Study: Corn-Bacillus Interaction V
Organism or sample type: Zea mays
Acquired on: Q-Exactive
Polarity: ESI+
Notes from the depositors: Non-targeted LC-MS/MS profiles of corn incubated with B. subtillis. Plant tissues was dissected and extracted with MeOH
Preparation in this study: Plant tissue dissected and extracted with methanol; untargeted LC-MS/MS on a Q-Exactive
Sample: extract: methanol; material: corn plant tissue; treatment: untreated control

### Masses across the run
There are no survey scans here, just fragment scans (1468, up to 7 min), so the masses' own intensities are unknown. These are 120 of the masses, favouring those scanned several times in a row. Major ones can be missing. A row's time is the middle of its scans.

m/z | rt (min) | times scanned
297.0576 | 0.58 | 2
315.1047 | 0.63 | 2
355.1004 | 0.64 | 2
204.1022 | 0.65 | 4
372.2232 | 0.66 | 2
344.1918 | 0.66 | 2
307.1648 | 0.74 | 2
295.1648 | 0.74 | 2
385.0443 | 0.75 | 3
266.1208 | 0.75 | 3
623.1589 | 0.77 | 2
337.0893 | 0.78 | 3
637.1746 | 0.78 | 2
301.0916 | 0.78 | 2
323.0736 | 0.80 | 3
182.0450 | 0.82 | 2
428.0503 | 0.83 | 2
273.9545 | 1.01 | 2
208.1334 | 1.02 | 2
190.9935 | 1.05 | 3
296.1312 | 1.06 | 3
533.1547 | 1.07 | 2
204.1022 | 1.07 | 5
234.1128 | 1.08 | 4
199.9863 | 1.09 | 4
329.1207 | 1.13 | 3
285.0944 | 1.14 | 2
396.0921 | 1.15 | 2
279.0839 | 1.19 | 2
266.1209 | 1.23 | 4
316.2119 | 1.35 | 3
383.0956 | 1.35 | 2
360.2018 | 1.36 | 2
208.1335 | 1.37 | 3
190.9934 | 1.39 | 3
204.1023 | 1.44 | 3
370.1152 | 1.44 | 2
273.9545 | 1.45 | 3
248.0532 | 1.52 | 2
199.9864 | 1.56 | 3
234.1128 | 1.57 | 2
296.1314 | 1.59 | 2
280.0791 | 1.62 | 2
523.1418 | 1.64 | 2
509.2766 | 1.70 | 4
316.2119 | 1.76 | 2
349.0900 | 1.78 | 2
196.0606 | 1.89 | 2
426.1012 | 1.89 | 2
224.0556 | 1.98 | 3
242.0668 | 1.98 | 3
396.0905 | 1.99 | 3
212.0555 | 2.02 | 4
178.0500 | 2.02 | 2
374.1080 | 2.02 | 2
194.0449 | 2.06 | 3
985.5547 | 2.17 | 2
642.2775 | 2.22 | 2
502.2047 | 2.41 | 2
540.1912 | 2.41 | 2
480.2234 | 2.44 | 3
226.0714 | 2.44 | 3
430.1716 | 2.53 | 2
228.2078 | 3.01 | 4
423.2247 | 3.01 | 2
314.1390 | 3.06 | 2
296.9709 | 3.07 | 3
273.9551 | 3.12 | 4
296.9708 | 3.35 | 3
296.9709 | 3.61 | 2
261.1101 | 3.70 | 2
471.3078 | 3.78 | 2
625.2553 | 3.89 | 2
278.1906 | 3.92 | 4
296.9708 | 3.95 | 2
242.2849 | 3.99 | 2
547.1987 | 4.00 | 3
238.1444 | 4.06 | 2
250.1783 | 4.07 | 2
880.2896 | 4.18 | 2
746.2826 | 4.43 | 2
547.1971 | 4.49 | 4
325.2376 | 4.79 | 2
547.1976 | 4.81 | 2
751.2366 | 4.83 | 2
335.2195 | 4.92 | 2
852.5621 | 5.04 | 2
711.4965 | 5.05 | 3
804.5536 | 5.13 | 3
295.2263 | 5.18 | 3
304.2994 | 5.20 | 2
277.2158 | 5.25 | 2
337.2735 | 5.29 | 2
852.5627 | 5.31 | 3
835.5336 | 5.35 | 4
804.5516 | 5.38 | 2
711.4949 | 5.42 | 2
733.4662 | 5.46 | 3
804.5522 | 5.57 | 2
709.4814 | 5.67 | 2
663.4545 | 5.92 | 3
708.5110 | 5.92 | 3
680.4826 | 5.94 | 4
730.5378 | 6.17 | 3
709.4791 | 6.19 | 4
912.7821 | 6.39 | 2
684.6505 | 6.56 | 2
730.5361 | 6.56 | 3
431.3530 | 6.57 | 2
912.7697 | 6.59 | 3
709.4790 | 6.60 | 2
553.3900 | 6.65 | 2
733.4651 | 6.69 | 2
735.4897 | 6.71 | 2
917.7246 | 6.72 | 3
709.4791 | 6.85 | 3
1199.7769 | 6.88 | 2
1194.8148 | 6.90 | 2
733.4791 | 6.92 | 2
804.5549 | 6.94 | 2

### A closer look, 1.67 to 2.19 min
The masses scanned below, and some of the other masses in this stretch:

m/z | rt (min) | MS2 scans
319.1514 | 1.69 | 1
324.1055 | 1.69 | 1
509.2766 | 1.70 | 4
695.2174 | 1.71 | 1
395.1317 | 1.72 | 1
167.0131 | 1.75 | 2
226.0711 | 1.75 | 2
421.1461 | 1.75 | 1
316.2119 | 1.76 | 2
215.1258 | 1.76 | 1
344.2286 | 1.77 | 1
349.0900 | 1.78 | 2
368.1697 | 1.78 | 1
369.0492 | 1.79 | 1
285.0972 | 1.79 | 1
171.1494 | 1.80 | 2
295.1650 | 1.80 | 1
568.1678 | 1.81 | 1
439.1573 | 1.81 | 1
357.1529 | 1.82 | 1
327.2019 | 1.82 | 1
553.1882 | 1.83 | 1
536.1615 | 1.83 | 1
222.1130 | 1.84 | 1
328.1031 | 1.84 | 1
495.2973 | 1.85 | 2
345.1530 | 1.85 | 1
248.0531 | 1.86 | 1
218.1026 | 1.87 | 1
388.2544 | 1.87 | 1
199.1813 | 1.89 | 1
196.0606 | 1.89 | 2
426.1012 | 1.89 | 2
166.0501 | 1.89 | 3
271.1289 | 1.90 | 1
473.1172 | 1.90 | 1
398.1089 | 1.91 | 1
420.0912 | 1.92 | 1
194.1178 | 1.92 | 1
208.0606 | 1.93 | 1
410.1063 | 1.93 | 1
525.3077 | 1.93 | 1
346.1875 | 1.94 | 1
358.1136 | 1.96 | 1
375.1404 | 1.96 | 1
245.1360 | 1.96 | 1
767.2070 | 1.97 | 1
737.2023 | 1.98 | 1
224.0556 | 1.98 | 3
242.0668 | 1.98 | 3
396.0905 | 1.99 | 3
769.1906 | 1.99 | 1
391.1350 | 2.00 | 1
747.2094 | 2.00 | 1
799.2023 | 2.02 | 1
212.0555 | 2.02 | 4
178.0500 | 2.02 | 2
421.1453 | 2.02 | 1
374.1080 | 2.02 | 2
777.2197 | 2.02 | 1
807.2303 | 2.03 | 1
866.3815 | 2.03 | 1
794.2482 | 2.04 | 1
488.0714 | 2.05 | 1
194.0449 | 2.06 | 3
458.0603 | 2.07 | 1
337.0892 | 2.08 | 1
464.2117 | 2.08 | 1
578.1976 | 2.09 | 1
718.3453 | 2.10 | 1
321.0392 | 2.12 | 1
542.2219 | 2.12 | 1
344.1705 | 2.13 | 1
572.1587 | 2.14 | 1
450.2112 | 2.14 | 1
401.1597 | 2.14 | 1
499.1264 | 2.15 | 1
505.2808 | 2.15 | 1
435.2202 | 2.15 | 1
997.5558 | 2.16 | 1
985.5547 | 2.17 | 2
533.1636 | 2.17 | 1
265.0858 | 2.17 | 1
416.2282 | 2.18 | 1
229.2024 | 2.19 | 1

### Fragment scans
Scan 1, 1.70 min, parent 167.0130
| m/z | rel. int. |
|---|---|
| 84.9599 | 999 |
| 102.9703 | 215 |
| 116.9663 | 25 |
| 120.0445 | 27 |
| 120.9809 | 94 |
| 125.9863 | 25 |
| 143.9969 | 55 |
Likely inorganic or metal-containing ion. Confidence 0.80.

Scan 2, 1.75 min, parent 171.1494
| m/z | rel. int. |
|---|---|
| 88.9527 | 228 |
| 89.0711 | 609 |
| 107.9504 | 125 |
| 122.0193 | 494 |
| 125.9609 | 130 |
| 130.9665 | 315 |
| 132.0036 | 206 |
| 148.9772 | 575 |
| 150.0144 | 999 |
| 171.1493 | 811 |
Ion formula probably C9H19N2O+. The call may need more than this one scan. Much of the strong signal is not assigned to this ion.

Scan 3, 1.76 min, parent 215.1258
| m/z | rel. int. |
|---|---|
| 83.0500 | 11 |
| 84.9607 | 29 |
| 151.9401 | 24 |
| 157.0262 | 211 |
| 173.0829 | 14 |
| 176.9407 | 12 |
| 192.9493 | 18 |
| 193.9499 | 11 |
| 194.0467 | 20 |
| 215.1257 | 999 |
Ion formula probably C9H20NaO4+. Another ion of the same compound would help confirm this.

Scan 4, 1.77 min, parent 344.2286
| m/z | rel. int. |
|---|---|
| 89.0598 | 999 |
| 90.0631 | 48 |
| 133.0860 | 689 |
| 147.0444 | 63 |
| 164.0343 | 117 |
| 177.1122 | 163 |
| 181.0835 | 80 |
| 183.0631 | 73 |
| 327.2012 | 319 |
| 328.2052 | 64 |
heptaethylene glycol, OCCOCCOCCOCCOCCOCCOCCO; C14H30O8, [M+NH4]+. No standard was run. Confidence 0.95. Class: Organooxygen compounds.
Annotated peaks: m/z 89.0598 C4H9O2+ from *CCOCCO; m/z 133.0860 C6H13O3+ from *CCOCCOCCO; m/z 147.0444 C9H7O2+; m/z 177.1122 C8H17O4+ from *CCOCCOCCOCCO; m/z 327.2012 C14H31O8+ loss of NH3
Candidates for C14H30O8 [M+NH4]+, with the chance of each: 0.95 heptaethylene glycol, OCCOCCOCCOCCOCCOCCOCCO; 0.05 none of these

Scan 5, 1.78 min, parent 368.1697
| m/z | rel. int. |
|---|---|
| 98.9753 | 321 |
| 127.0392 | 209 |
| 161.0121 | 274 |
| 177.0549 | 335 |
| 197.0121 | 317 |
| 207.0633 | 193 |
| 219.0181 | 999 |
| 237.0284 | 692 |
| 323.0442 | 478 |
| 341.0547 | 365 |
Ion formula probably C18H26NO7+. This scan alone may not settle the call. Much of the strong signal is not assigned to this ion.

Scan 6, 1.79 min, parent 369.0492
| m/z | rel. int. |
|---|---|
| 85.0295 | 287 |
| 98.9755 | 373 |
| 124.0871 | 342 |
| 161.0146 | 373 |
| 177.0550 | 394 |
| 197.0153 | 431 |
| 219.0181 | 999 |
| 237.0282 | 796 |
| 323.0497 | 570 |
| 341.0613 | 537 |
Small ions: 124.0871 C6H10N3+.

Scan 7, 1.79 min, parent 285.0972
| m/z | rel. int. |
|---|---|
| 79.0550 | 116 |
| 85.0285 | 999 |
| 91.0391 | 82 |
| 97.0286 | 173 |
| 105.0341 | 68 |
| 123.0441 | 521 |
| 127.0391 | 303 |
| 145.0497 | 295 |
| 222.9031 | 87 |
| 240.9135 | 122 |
[M+H]+ of C13H16O7; a weak lead is Benzoyl-beta-D-glucoside, O=C(OC1OC(CO)C(O)C(O)C1O)c1ccccc1 or something close to it. Confidence 0.62. Class: Organooxygen compounds.
Annotated peaks: m/z 79.0550 C6H7+; m/z 85.0285 C4H5O2+; m/z 91.0391 C3H7O3+; m/z 97.0286 C5H5O2+; m/z 105.0341 C7H5O+; m/z 123.0441 C7H7O2+; m/z 127.0391 C6H7O3+; m/z 145.0497 C6H9O4+

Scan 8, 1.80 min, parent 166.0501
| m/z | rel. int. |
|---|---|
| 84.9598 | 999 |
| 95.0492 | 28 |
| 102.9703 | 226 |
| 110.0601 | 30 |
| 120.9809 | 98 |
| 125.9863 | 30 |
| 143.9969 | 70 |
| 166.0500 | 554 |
The ion is C8H8NO3+. May be an in-source fragment. Much of the strong signal is not assigned to this ion.

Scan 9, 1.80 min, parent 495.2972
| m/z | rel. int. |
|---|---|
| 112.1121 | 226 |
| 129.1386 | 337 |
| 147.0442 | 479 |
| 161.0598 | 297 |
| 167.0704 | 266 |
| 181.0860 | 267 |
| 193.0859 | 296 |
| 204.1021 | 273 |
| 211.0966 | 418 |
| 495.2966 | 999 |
[M+H]+ of C28H38N4O4; a weak lead is O=C1CC(c2ccc(O)cc2)NCCCNCCCCN(C(=O)C=Cc2ccc(O)cc2)CCCN1 or something close to it. Confidence 0.51.
Annotated peaks: m/z 112.1121 C7H14N+; m/z 129.1386 C7H17N2+; m/z 147.0442 C9H7O2+; m/z 161.0598 C10H9O2+; m/z 167.0704 C9H11O3+; m/z 181.0860 C10H13O3+; m/z 193.0859 C11H13O3+; m/z 204.1021 C12H14NO2+; m/z 211.0966 C11H15O4+; m/z 495.2966 precursor
Candidates for C28H38N4O4 [M+H]+, with the chance of each: 0.29 O=C1CC(c2ccc(O)cc2)NCCCNCCCCN(C(=O)C=Cc2ccc(O)cc2)CCCN1; 0.71 none of these

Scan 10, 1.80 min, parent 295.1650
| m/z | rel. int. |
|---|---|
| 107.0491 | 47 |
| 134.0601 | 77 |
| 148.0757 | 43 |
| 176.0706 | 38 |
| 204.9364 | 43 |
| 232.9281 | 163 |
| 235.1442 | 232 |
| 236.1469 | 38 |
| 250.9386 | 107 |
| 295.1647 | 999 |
[M+H]+ of C15H22N2O4; a weak lead is H-Tyr-Leu-OH, CC(C)CC(NC(=O)C(N)Cc1ccc(O)cc1)C(=O)O or something close to it. Confidence 0.64. Class: Carboxylic acids and derivatives. This scan alone may not settle the call.
Annotated peaks: m/z 107.0491 C7H7O+; m/z 134.0601 C8H8NO+; m/z 148.0757 C9H10NO+; m/z 176.0706 C10H10NO2+; m/z 235.1442 C13H19N2O2+ loss of C2H4O2; m/z 295.1647 precursor
Candidates for C15H22N2O4 [M+H]+, with the chance of each: 0.06 H-Tyr-Leu-OH, CC(C)CC(NC(=O)C(N)Cc1ccc(O)cc1)C(=O)O; 0.05 H-Tyr-Ile-OH, CCC(C)C(NC(=O)C(N)Cc1ccc(O)cc1)C(=O)O; 0.03 CCCCC(NC(=O)C(N)Cc1ccc(O)cc1)C(=O)O; 0.86 none of these

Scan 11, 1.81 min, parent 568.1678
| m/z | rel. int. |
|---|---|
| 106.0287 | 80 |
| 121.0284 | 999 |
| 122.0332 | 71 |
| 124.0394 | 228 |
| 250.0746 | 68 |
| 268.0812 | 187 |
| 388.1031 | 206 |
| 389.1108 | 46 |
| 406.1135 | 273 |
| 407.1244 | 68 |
Neutral losses: C6H10O5 to 406.1135, C6H12O6 to 388.1031. Small ions: 124.0394 C6H6NO2+.

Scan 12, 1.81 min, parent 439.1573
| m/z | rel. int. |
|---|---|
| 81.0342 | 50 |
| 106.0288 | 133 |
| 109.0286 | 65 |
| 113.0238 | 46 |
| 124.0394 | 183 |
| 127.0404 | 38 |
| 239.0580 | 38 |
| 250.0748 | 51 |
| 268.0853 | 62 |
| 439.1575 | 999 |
Ion formula probably C16H27N2O12+. Another ion of the same compound would help confirm this. Confidence 0.58.
Annotated peaks: m/z 81.0342 C5H5O+; m/z 106.0288 C6H4NO+; m/z 109.0286 C6H5O2+; m/z 113.0238 C5H5O3+; m/z 124.0394 C6H6NO2+; m/z 239.0580 C14H9NO3+•; m/z 439.1575 precursor

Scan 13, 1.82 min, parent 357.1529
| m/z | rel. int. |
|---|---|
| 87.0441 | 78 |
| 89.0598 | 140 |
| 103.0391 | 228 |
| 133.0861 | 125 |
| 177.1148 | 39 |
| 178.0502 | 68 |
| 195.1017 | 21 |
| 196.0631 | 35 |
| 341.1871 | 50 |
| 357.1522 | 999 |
Small ions: 133.0861 C6H13O3+, 103.0391 C4H7O3+, 89.0598 C4H9O2+, 87.0441 C4H7O2+. Commonly read as 133.0861 (polyethylene glycol unit), 89.0598 (polyethylene glycol unit), though other structures fit.

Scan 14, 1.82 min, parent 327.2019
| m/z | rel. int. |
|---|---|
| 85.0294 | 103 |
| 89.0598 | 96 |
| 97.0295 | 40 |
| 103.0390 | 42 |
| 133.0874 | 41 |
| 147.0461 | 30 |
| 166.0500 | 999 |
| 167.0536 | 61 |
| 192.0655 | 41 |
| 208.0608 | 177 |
Comes out with scan 4, and the two masses fit one molecule, C14H30O8, as [M+NH4]+ there and [M+H]+ here. So this ion is probably C14H31O8+.

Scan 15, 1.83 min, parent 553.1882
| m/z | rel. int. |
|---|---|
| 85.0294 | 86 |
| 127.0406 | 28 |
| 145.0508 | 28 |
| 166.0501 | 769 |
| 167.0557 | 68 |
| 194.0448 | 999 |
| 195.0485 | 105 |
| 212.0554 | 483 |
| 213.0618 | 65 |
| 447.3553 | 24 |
[M+NH4]+ of C21H29NO15; a weak lead is DIBOA dihexose, COc1ccc2c(c1)OC(OC1OC(CO)C(O)C(OC3OC(CO)C(O)C(O)C3O)C1O)C(=O)N2O or something close to it. Confidence 0.53.
Annotated peaks: m/z 85.0294 C4H5O2+; m/z 166.0501 C8H8NO3+; m/z 194.0448 C9H8NO4+; m/z 212.0554 C9H10NO5+
Candidates for C21H29NO15 [M+NH4]+, with the chance of each: 0.26 DIBOA dihexose, COc1ccc2c(c1)OC(OC1OC(CO)C(O)C(OC3OC(CO)C(O)C(O)C3O)C1O)C(=O)N2O; 0.13 COc1ccc2c(c1)OC(OC1OC(CO)C(O)C(O)C1O)C(=O)N2OC1OC(CO)C(O)C(O)C1O; 0.05 COc1ccc2c(c1)OC(OC1OC(COC3OC(CO)C(O)C(O)C3O)C(O)C(O)C1O)C(=O)N2O (in silico); 0.03 COc1ccc2c(c1)OC(OC1OC(CO)C(OC3OC(CO)C(O)C(O)C3O)C(O)C1O)C(=O)N2O (in silico); 0.03 DIMBOA + O-Hex-Hex, COc1ccc2c(c1)OC(OC1OC(CO)C(O)C(O)C1OC1OC(CO)C(O)C(O)C1O)C(=O)N2O (in silico); 0.50 none of these

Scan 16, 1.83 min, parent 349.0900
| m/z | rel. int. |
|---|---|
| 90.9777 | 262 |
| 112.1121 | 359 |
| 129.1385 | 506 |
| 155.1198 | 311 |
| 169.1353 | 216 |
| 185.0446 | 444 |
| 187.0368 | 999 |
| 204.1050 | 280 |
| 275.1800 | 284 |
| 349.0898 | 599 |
Neutral losses: C6H10O5 to 187.0368. Small ions: 129.1385 C7H17N2+, 112.1121 C7H14N+.

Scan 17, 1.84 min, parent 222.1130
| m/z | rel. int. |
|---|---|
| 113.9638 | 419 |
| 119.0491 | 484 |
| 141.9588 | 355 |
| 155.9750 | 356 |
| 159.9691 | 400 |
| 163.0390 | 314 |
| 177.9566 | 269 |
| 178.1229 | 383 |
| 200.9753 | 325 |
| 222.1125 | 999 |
Ion formula probably C12H16NO3+.

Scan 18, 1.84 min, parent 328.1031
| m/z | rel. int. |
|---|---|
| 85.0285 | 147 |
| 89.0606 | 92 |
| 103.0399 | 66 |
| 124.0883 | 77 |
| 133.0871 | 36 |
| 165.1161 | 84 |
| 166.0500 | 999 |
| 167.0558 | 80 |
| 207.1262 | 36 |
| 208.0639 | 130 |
Ion formula probably C14H18NO8+. Another ion of the same compound would help confirm this. Confidence 0.78.
Annotated peaks: m/z 85.0285 C4H5O2+; m/z 89.0606 C4H9O2+; m/z 103.0399 C4H7O3+; m/z 166.0500 C8H8NO3+

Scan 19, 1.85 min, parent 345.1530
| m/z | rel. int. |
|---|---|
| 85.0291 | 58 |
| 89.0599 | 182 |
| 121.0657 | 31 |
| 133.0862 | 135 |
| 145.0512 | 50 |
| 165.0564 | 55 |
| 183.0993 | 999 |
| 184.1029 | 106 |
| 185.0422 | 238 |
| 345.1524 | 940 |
Ion C14H26NaO8+, likely [M+Na]+ of C14H26O8; structure open. Confidence 0.70.
Annotated peaks: m/z 85.0291 C4H5O2+; m/z 89.0599 C4H9O2+; m/z 133.0862 C6H13O3+; m/z 183.0993 C8H16NaO3+; m/z 185.0422 C6H10NaO5+; m/z 345.1524 precursor

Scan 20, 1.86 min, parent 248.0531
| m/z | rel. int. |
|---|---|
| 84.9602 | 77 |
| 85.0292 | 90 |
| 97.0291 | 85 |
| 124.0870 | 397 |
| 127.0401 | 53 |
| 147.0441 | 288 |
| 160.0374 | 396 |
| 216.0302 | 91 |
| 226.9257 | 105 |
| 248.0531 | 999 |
Ion C10H11NNaO5+, likely [M+Na]+ of C10H11NO5; structure open. Another ion of the same compound would help confirm this. Confidence 0.89.
Annotated peaks: m/z 85.0292 C4H5O2+; m/z 97.0291 C5H5O2+; m/z 127.0401 C7H6NNa+•; m/z 147.0441 C9H7O2+; m/z 160.0374 C7H7NNaO2+ loss of C3H4O3; m/z 248.0531 precursor

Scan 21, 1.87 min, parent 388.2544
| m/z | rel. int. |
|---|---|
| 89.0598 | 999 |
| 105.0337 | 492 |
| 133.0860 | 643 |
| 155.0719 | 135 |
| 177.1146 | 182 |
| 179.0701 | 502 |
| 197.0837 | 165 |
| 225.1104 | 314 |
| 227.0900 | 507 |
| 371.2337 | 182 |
Likely Octaethylene glycol, OCCOCCOCCOCCOCCOCCOCCOCCO (C16H34O9, [M+NH4]+). Confidence 0.75.
Annotated peaks: m/z 89.0598 C4H9O2+ from *CCOCCO; m/z 105.0337 C7H5O+; m/z 133.0860 C6H13O3+ from *CCOCCOCCO; m/z 177.1146 C11H15NO+•; m/z 179.0701 C10H11O3+
Candidates for C16H34O9 [M+NH4]+, with the chance of each: 0.75 Octaethylene glycol, OCCOCCOCCOCCOCCOCCOCCOCCO; 0.25 none of these

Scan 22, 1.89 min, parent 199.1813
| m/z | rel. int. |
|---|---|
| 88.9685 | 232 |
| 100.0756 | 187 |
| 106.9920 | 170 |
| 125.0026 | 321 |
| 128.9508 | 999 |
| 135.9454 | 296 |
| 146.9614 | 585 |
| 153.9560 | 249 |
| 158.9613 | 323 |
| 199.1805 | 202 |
Ion formula probably C11H23N2O+. The call may need more than this one scan. Much of the strong signal is not assigned to this ion.

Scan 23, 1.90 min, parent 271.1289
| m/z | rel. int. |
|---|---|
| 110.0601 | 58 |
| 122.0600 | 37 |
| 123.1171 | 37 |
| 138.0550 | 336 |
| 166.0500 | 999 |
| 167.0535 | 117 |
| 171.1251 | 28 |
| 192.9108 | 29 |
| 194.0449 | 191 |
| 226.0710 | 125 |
Ion formula probably C12H19N2O5+. Confidence 0.52.
Annotated peaks: m/z 110.0601 C6H8NO+; m/z 138.0550 C7H8NO2+; m/z 166.0500 C8H8NO3+; m/z 194.0449 C9H8NO4+; m/z 226.0710 C10H12NO5+ loss of C2H7N
Candidates for C12H15NO5 [M+NH4]+, with the chance of each: 0.11 CCOC1Oc2cc(OC)ccc2N(OC)C1=O (in silico); 0.89 none of these

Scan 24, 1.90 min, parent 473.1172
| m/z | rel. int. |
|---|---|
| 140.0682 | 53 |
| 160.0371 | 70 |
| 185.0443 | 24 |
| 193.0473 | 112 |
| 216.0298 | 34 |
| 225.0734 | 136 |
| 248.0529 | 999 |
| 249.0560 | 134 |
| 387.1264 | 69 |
Elutes with scan 20, and together they fit one molecule, C10H11NO5, as [M+Na]+ there and [2M+Na]+ here. That would make the ion C20H22N2NaO10+.
Annotated peaks: m/z 140.0682 C5H11NNaO2+; m/z 160.0371 C7H7NNaO2+; m/z 193.0473 C8H10NaO4+; m/z 225.0734 C9H14NaO5+; m/z 248.0529 C10H11NNaO5+

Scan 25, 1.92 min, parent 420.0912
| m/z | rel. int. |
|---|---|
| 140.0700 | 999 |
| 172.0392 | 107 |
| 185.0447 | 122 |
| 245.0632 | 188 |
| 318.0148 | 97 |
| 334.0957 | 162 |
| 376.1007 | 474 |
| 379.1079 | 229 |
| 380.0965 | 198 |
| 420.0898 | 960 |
Ion C17H19NNaO10+, likely [M+Na]+ of C17H19NO10; structure open. This scan alone may not settle the call. Confidence 0.88.
Annotated peaks: m/z 140.0700 C7H10NO2+; m/z 172.0392 C10H6NO2+; m/z 185.0447 C8H9O5+; m/z 245.0632 C8H14NaO7+; m/z 376.1007 C16H19NNaO8+ loss of CO2; m/z 420.0898 precursor
Candidates for C17H19NO10 [M+Na]+, with the chance of each: 0.11 O=C(O)CC(=O)OCC1OC(OC2C(O)=Nc3ccccc32)C(O)C(O)C1O (in silico); 0.03 O=C(O)CC(=O)OCC1OC(Oc2cc3cc[nH]c3cc2O)C(O)C(O)C1O; 0.86 none of these

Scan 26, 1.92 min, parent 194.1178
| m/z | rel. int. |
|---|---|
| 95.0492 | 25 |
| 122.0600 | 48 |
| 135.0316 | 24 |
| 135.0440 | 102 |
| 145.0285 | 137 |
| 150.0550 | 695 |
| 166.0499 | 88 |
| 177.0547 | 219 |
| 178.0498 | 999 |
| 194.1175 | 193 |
Ion formula probably C11H16NO2+. Much of the strong signal is not assigned to this ion.

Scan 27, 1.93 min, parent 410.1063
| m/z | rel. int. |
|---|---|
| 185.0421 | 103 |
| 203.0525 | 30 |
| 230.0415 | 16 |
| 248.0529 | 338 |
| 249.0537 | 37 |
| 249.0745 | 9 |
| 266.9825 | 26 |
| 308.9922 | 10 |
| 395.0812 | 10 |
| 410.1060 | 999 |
[M+Na]+ of C16H21NO10; a weak lead is COc1ccc2c(c1OC)OC(OC1OC(CO)C(O)C(O)C1O)C(=O)N2 or something close to it. Confidence 0.51.
Annotated peaks: m/z 185.0421 C6H10NaO5+; m/z 203.0525 C6H12NaO6+; m/z 248.0529 C10H11NNaO5+; m/z 410.1060 precursor
Candidates for C16H21NO10 [M+Na]+, with the chance of each: 0.42 COc1ccc2c(c1OC)OC(OC1OC(CO)C(O)C(O)C1O)C(=O)N2; 0.03 CON1C(=O)C(OC2OC(CO)C(O)C(O)C2O)Oc2cc(CO)ccc21; 0.55 none of these

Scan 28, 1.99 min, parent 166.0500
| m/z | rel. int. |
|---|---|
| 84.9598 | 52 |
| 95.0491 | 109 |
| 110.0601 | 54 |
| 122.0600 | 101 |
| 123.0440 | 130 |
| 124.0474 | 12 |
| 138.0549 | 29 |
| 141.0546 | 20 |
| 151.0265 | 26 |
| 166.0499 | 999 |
Formula C8H7NO3, ion [M+H]+. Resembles Coixol (COc1ccc2[nH]c(=O)oc2c1) but not peak for peak; possibly an isomer.
Annotated peaks: m/z 95.0491 C6H7O+ loss of C2HNO2; m/z 110.0601 C6H8NO+ loss of C2O2; m/z 122.0600 C7H8NO+ loss of CO2; m/z 123.0440 C7H7O2+ loss of HNCO; m/z 138.0549 C7H8NO2+ loss of CO; m/z 151.0265 C7H5NO3+•; m/z 166.0499 precursor

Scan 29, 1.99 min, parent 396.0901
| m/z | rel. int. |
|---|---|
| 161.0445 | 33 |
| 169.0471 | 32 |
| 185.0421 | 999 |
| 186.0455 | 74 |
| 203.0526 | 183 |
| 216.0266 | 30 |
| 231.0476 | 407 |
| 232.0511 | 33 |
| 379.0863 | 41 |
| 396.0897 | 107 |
[M+Na]+ of C15H19NO10; probably DIMBOA + O-Hex, COc1ccc2c(c1)OC(OC1OC(CO)C(O)C(O)C1O)C(=O)N2O or a near isomer. Confidence 0.86.
Annotated peaks: m/z 185.0421 C6H10NaO5+; m/z 203.0526 C6H12NaO6+; m/z 231.0476 C7H12NaO7+; m/z 396.0897 precursor

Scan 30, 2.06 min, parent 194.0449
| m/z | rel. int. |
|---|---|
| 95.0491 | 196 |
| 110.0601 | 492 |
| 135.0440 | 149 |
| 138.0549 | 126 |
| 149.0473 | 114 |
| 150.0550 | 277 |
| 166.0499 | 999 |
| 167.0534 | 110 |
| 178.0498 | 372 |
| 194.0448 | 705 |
The ion is C9H8NO4+. Confidence 1.00.
Annotated peaks: m/z 95.0491 C6H7O+ loss of C3HNO3; m/z 110.0601 C6H8NO+ loss of C3O3; m/z 135.0440 C8H7O2+ loss of CHNO2; m/z 138.0549 C7H8NO2+ loss of C2O2; m/z 149.0473 C8H7NO2+•; m/z 150.0550 C8H8NO2+ loss of CO2; m/z 166.0499 C8H8NO3+ loss of CO; m/z 194.0448 precursor

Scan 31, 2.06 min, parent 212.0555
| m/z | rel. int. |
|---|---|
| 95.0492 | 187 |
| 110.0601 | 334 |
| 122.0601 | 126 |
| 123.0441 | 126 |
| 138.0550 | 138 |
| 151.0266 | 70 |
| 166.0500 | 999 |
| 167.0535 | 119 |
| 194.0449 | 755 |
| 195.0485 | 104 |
The ion is C9H10NO5+. Confidence 1.00. Class: Benzoxazines.
Annotated peaks: m/z 95.0492 C6H7O+; m/z 110.0601 C6H8NO+; m/z 122.0601 C7H8NO+ loss of C2H2O4; m/z 123.0441 C7H7O2+ loss of C2H3NO3; m/z 138.0550 C7H8NO2+ loss of C2H2O3; m/z 166.0500 C8H8NO3+ loss of CH2O2; m/z 194.0449 C9H8NO4+ loss of H2O

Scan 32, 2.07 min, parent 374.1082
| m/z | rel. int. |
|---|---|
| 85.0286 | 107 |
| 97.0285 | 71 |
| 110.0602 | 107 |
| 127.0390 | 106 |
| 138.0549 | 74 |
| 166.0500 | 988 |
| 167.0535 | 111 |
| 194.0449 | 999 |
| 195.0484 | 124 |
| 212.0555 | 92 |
Elutes with scan 29, and the two masses fit one molecule, C15H19NO10, as [M+Na]+ there and [M+H]+ here. [M+H]+ of C15H19NO10. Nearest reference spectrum DIMBOA + O-Hex, COc1ccc2c(c1)OC(OC1OC(CO)C(O)C(O)C1O)C(=O)N2O; the fit is partial, so an isomer is as likely. Compound class: Organic oxygen compounds / Organooxygen compounds.
Annotated peaks: m/z 85.0286 C4H5O2+; m/z 110.0602 C6H8NO+; m/z 138.0549 C7H8NO2+; m/z 166.0500 C8H8NO3+; m/z 194.0449 C9H8NO4+; m/z 212.0555 C9H10NO5+

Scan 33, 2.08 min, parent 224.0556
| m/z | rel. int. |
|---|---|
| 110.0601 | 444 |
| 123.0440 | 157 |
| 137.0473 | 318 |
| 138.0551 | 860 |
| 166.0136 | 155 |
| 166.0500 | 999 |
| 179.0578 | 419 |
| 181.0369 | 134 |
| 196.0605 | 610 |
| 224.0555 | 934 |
The ion is C10H10NO5+. Confidence 0.99.
Annotated peaks: m/z 110.0601 C6H8NO+; m/z 123.0440 C7H7O2+; m/z 137.0473 C7H7NO2+•; m/z 138.0551 C7H8NO2+ loss of C3H2O3; m/z 166.0136 C7H4NO4+ loss of C3H6O; m/z 166.0500 C8H8NO3+ loss of C2H2O2; m/z 179.0578 C9H9NO3+•; m/z 181.0369 C8H7NO4+•; m/z 196.0605 C9H10NO4+ loss of CO; m/z 224.0555 precursor

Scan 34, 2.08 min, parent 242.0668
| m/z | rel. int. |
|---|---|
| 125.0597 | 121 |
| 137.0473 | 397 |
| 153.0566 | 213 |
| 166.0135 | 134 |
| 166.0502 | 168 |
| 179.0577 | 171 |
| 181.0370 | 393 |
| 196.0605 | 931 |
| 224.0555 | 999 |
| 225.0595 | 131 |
Ion C10H12NO6+, likely [M+H]+ of C10H11NO6; structure open. Confidence 0.99.
Annotated peaks: m/z 125.0597 C7H9O2+; m/z 137.0473 C7H7NO2+•; m/z 166.0135 C7H4NO4+ loss of C3H8O2; m/z 166.0502 C8H8NO3+ loss of C2H4O3; m/z 179.0577 C9H9NO3+•; m/z 181.0370 C8H7NO4+•; m/z 196.0605 C9H10NO4+ loss of CH2O2; m/z 224.0555 C10H10NO5+ loss of H2O
Candidates for C10H11NO6 [M+H]+, with the chance of each: 0.15 2,4-Dihydroxy-7,8-dimethoxy-2H-1,4-benzoxazin-3(4H)-one, COc1ccc2c(c1OC)OC(O)C(=O)N2O; 0.08 2,4-Dihydroxy-6,7-dimethoxy-2H-1,4-benzoxazin-3(4H)-one, COc1cc2c(cc1OC)N(O)C(=O)C(O)O2; 0.04 COc1cc(CC(=O)O)c([N+](=O)[O-])cc1OC; 0.73 none of these

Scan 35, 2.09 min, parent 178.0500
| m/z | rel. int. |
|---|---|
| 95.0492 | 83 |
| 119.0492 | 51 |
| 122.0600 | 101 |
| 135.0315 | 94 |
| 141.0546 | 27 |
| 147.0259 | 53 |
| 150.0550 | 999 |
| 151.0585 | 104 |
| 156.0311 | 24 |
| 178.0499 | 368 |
The ion is C9H8NO3+. Confidence 1.00.
Annotated peaks: m/z 95.0492 C6H7O+ loss of C3HNO2; m/z 119.0492 C8H7O+ loss of CHNO2; m/z 122.0600 C7H8NO+ loss of C2O2; m/z 150.0550 C8H8NO2+ loss of CO; m/z 178.0499 precursor

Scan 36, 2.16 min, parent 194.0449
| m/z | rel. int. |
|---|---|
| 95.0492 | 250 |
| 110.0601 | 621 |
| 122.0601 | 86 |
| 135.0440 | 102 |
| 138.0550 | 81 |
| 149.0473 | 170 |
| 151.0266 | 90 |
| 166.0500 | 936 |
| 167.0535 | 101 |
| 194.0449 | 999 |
The ion is C9H8NO4+. Confidence 1.00.
Annotated peaks: m/z 95.0492 C6H7O+ loss of C3HNO3; m/z 110.0601 C6H8NO+ loss of C3O3; m/z 122.0601 C7H8NO+ loss of C2O3; m/z 135.0440 C8H7O2+ loss of CHNO2; m/z 138.0550 C7H8NO2+ loss of C2O2; m/z 149.0473 C8H7NO2+•; m/z 166.0500 C8H8NO3+ loss of CO; m/z 194.0449 precursor

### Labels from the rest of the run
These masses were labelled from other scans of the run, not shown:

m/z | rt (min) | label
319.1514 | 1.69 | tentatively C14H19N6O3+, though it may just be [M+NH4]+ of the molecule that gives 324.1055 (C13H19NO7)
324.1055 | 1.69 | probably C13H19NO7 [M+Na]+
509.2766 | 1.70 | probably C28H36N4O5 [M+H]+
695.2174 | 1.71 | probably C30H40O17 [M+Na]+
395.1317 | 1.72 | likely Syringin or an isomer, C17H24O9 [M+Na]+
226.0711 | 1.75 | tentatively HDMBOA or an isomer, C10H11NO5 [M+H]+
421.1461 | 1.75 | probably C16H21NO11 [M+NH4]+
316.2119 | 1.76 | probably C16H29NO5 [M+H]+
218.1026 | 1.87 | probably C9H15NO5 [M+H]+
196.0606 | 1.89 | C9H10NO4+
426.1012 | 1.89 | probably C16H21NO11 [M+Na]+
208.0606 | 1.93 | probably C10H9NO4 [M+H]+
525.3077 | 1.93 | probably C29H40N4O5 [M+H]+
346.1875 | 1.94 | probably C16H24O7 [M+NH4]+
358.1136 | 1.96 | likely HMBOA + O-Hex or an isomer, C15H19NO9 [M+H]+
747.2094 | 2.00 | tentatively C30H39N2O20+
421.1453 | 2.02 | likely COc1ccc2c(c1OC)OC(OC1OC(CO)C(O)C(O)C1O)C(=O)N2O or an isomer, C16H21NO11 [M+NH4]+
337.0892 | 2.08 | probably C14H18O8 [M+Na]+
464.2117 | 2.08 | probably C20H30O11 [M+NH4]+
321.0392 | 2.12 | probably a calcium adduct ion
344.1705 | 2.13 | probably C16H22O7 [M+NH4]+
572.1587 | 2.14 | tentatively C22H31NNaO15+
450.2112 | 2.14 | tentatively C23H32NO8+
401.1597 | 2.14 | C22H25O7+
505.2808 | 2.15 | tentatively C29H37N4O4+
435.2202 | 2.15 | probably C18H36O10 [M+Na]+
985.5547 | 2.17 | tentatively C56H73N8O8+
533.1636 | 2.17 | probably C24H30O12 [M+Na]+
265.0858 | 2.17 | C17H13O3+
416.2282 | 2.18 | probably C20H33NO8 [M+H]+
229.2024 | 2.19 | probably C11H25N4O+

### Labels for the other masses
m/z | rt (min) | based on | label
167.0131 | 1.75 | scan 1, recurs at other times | probably an inorganic or metal-containing ion (perhaps background, or a peak's tail)
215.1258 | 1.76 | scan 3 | tentatively C9H20NaO4+
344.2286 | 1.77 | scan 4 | heptaethylene glycol, C14H30O8 [M+NH4]+, usually a lab contaminant
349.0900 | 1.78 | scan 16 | no label
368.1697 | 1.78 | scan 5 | tentatively C18H26NO7+ (the spectrum may be mixed)
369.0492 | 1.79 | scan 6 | no label
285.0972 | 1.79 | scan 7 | tentatively Benzoyl-beta-D-glucoside or an isomer, C13H16O7 [M+H]+
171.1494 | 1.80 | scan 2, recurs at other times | tentatively C9H19N2O+ (the spectrum may be mixed) (perhaps background, or a peak's tail)
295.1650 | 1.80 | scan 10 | tentatively H-Tyr-Leu-OH or an isomer, C15H22N2O4 [M+H]+
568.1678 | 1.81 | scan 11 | no label
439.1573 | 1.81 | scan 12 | tentatively C16H27N2O12+
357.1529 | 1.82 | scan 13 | no label
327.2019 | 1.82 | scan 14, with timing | probably [M+H]+ of the molecule that gives 344.2286 (heptaethylene glycol), usually a lab contaminant
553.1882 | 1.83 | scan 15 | tentatively DIBOA dihexose or an isomer, C21H29NO15 [M+NH4]+
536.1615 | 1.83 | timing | probably [M+H]+ of the molecule that gives 553.1882 (tentatively DIBOA dihexose or an isomer)
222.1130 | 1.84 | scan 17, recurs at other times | tentatively C12H16NO3+ (perhaps background, or a peak's tail)
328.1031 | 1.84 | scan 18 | tentatively C14H18NO8+
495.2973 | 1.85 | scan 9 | tentatively O=C1CC(c2ccc(O)cc2)NCCCNCCCCN(C(=O)C=Cc2ccc(O)cc2)CCCN1 or an isomer, C28H38N4O4 [M+H]+
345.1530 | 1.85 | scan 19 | probably C14H26O8 [M+Na]+
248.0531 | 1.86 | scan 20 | probably C10H11NO5 [M+Na]+
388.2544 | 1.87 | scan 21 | likely Octaethylene glycol, C16H34O9 [M+NH4]+, usually a lab contaminant
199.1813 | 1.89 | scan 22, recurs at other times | tentatively C11H23N2O+ (the spectrum may be mixed) (perhaps background, or a peak's tail)
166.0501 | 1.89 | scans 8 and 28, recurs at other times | tentatively Coixol or an isomer, C8H7NO3 [M+H]+ (perhaps background, or a peak's tail)
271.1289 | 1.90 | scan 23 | tentatively C12H19N2O5+
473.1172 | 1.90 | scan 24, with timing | probably [2M+Na]+ of the molecule that gives 248.0531 (C10H11NO5)
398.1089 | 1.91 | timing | probably [M+H]+ of the molecule that gives 420.0912 (C17H19NO10)
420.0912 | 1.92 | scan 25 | probably C17H19NO10 [M+Na]+
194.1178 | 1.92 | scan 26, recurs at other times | tentatively C11H16NO2+ (the spectrum may be mixed) (perhaps background, or a peak's tail)
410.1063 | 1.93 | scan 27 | tentatively COc1ccc2c(c1OC)OC(OC1OC(CO)C(O)C(O)C1O)C(=O)N2 or an isomer, C16H21NO10 [M+Na]+
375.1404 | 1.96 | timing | probably [M+NH4]+ of the molecule that gives 358.1136 (likely HMBOA + O-Hex or an isomer)
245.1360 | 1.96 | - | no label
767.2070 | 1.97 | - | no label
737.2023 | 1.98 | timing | probably [2M+Na]+ of the molecule that gives 358.1136 (likely HMBOA + O-Hex or an isomer)
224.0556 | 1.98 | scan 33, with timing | probably [M+H-H2O]+ of the molecule that gives 242.0668 (C10H11NO6)
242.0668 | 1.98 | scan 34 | probably C10H11NO6 [M+H]+
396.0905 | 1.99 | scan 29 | likely DIMBOA + O-Hex or an isomer, C15H19NO10 [M+Na]+
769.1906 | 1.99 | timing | probably [2M+Na]+ of the molecule that gives 396.0905 (likely DIMBOA + O-Hex or an isomer)
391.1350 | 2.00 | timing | probably [M+NH4]+ of the molecule that gives 396.0905 (likely DIMBOA + O-Hex or an isomer)
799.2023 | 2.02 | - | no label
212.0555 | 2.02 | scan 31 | C9H10NO5+
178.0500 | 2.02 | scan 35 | C9H8NO3+
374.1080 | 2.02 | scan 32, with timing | probably [M+H]+ of the molecule that gives 396.0905 (likely DIMBOA + O-Hex or an isomer)
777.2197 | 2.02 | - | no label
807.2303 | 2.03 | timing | probably [2M+H]+ of the molecule that gives 421.1453 (C16H21NO11)
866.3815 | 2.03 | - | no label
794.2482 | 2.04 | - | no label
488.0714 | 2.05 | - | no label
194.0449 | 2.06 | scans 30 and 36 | C9H8NO4+
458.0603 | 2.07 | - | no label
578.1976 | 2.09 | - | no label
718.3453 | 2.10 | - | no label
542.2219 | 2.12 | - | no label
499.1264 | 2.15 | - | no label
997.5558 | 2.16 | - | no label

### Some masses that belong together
- At 1.77 min, 2 masses probably come from one molecule, heptaethylene glycol (C14H30O8), usually a lab contaminant: 344.2286 [M+NH4]+ and 327.2019 [M+H]+.
- At 1.83 min, 2 masses probably come from one molecule, tentatively DIBOA dihexose or an isomer (C21H29NO15): 553.1882 [M+NH4]+ and 536.1615 [M+H]+.
- At 1.86 min, 2 masses probably come from one molecule, C10H11NO5: 248.0531 [M+Na]+ and 473.1172 [2M+Na]+.
- At 1.92 min, 2 masses probably come from one molecule, C17H19NO10: 420.0912 [M+Na]+ and 398.1089 [M+H]+.
- At 1.96 min, 3 masses probably come from one molecule, likely HMBOA + O-Hex or an isomer (C15H19NO9): 358.1136 [M+H]+, 375.1404 [M+NH4]+ and 737.2023 [2M+Na]+.
- At 1.98 min, 2 masses probably come from one molecule, C10H11NO6: 242.0668 [M+H]+ and 224.0556 [M+H-H2O]+.
- At 1.99 min, 4 masses probably come from one molecule, likely DIMBOA + O-Hex or an isomer (C15H19NO10): 396.0905 [M+Na]+, 374.1080 [M+H]+, 391.1350 [M+NH4]+ and 769.1906 [2M+Na]+.
- At 2.02 min, 2 masses probably come from one molecule, likely COc1ccc2c(c1OC)OC(OC1OC(CO)C(O)C(O)C1O)C(=O)N2O or an isomer (C16H21NO11): 421.1453 [M+NH4]+ and 807.2303 [2M+H]+.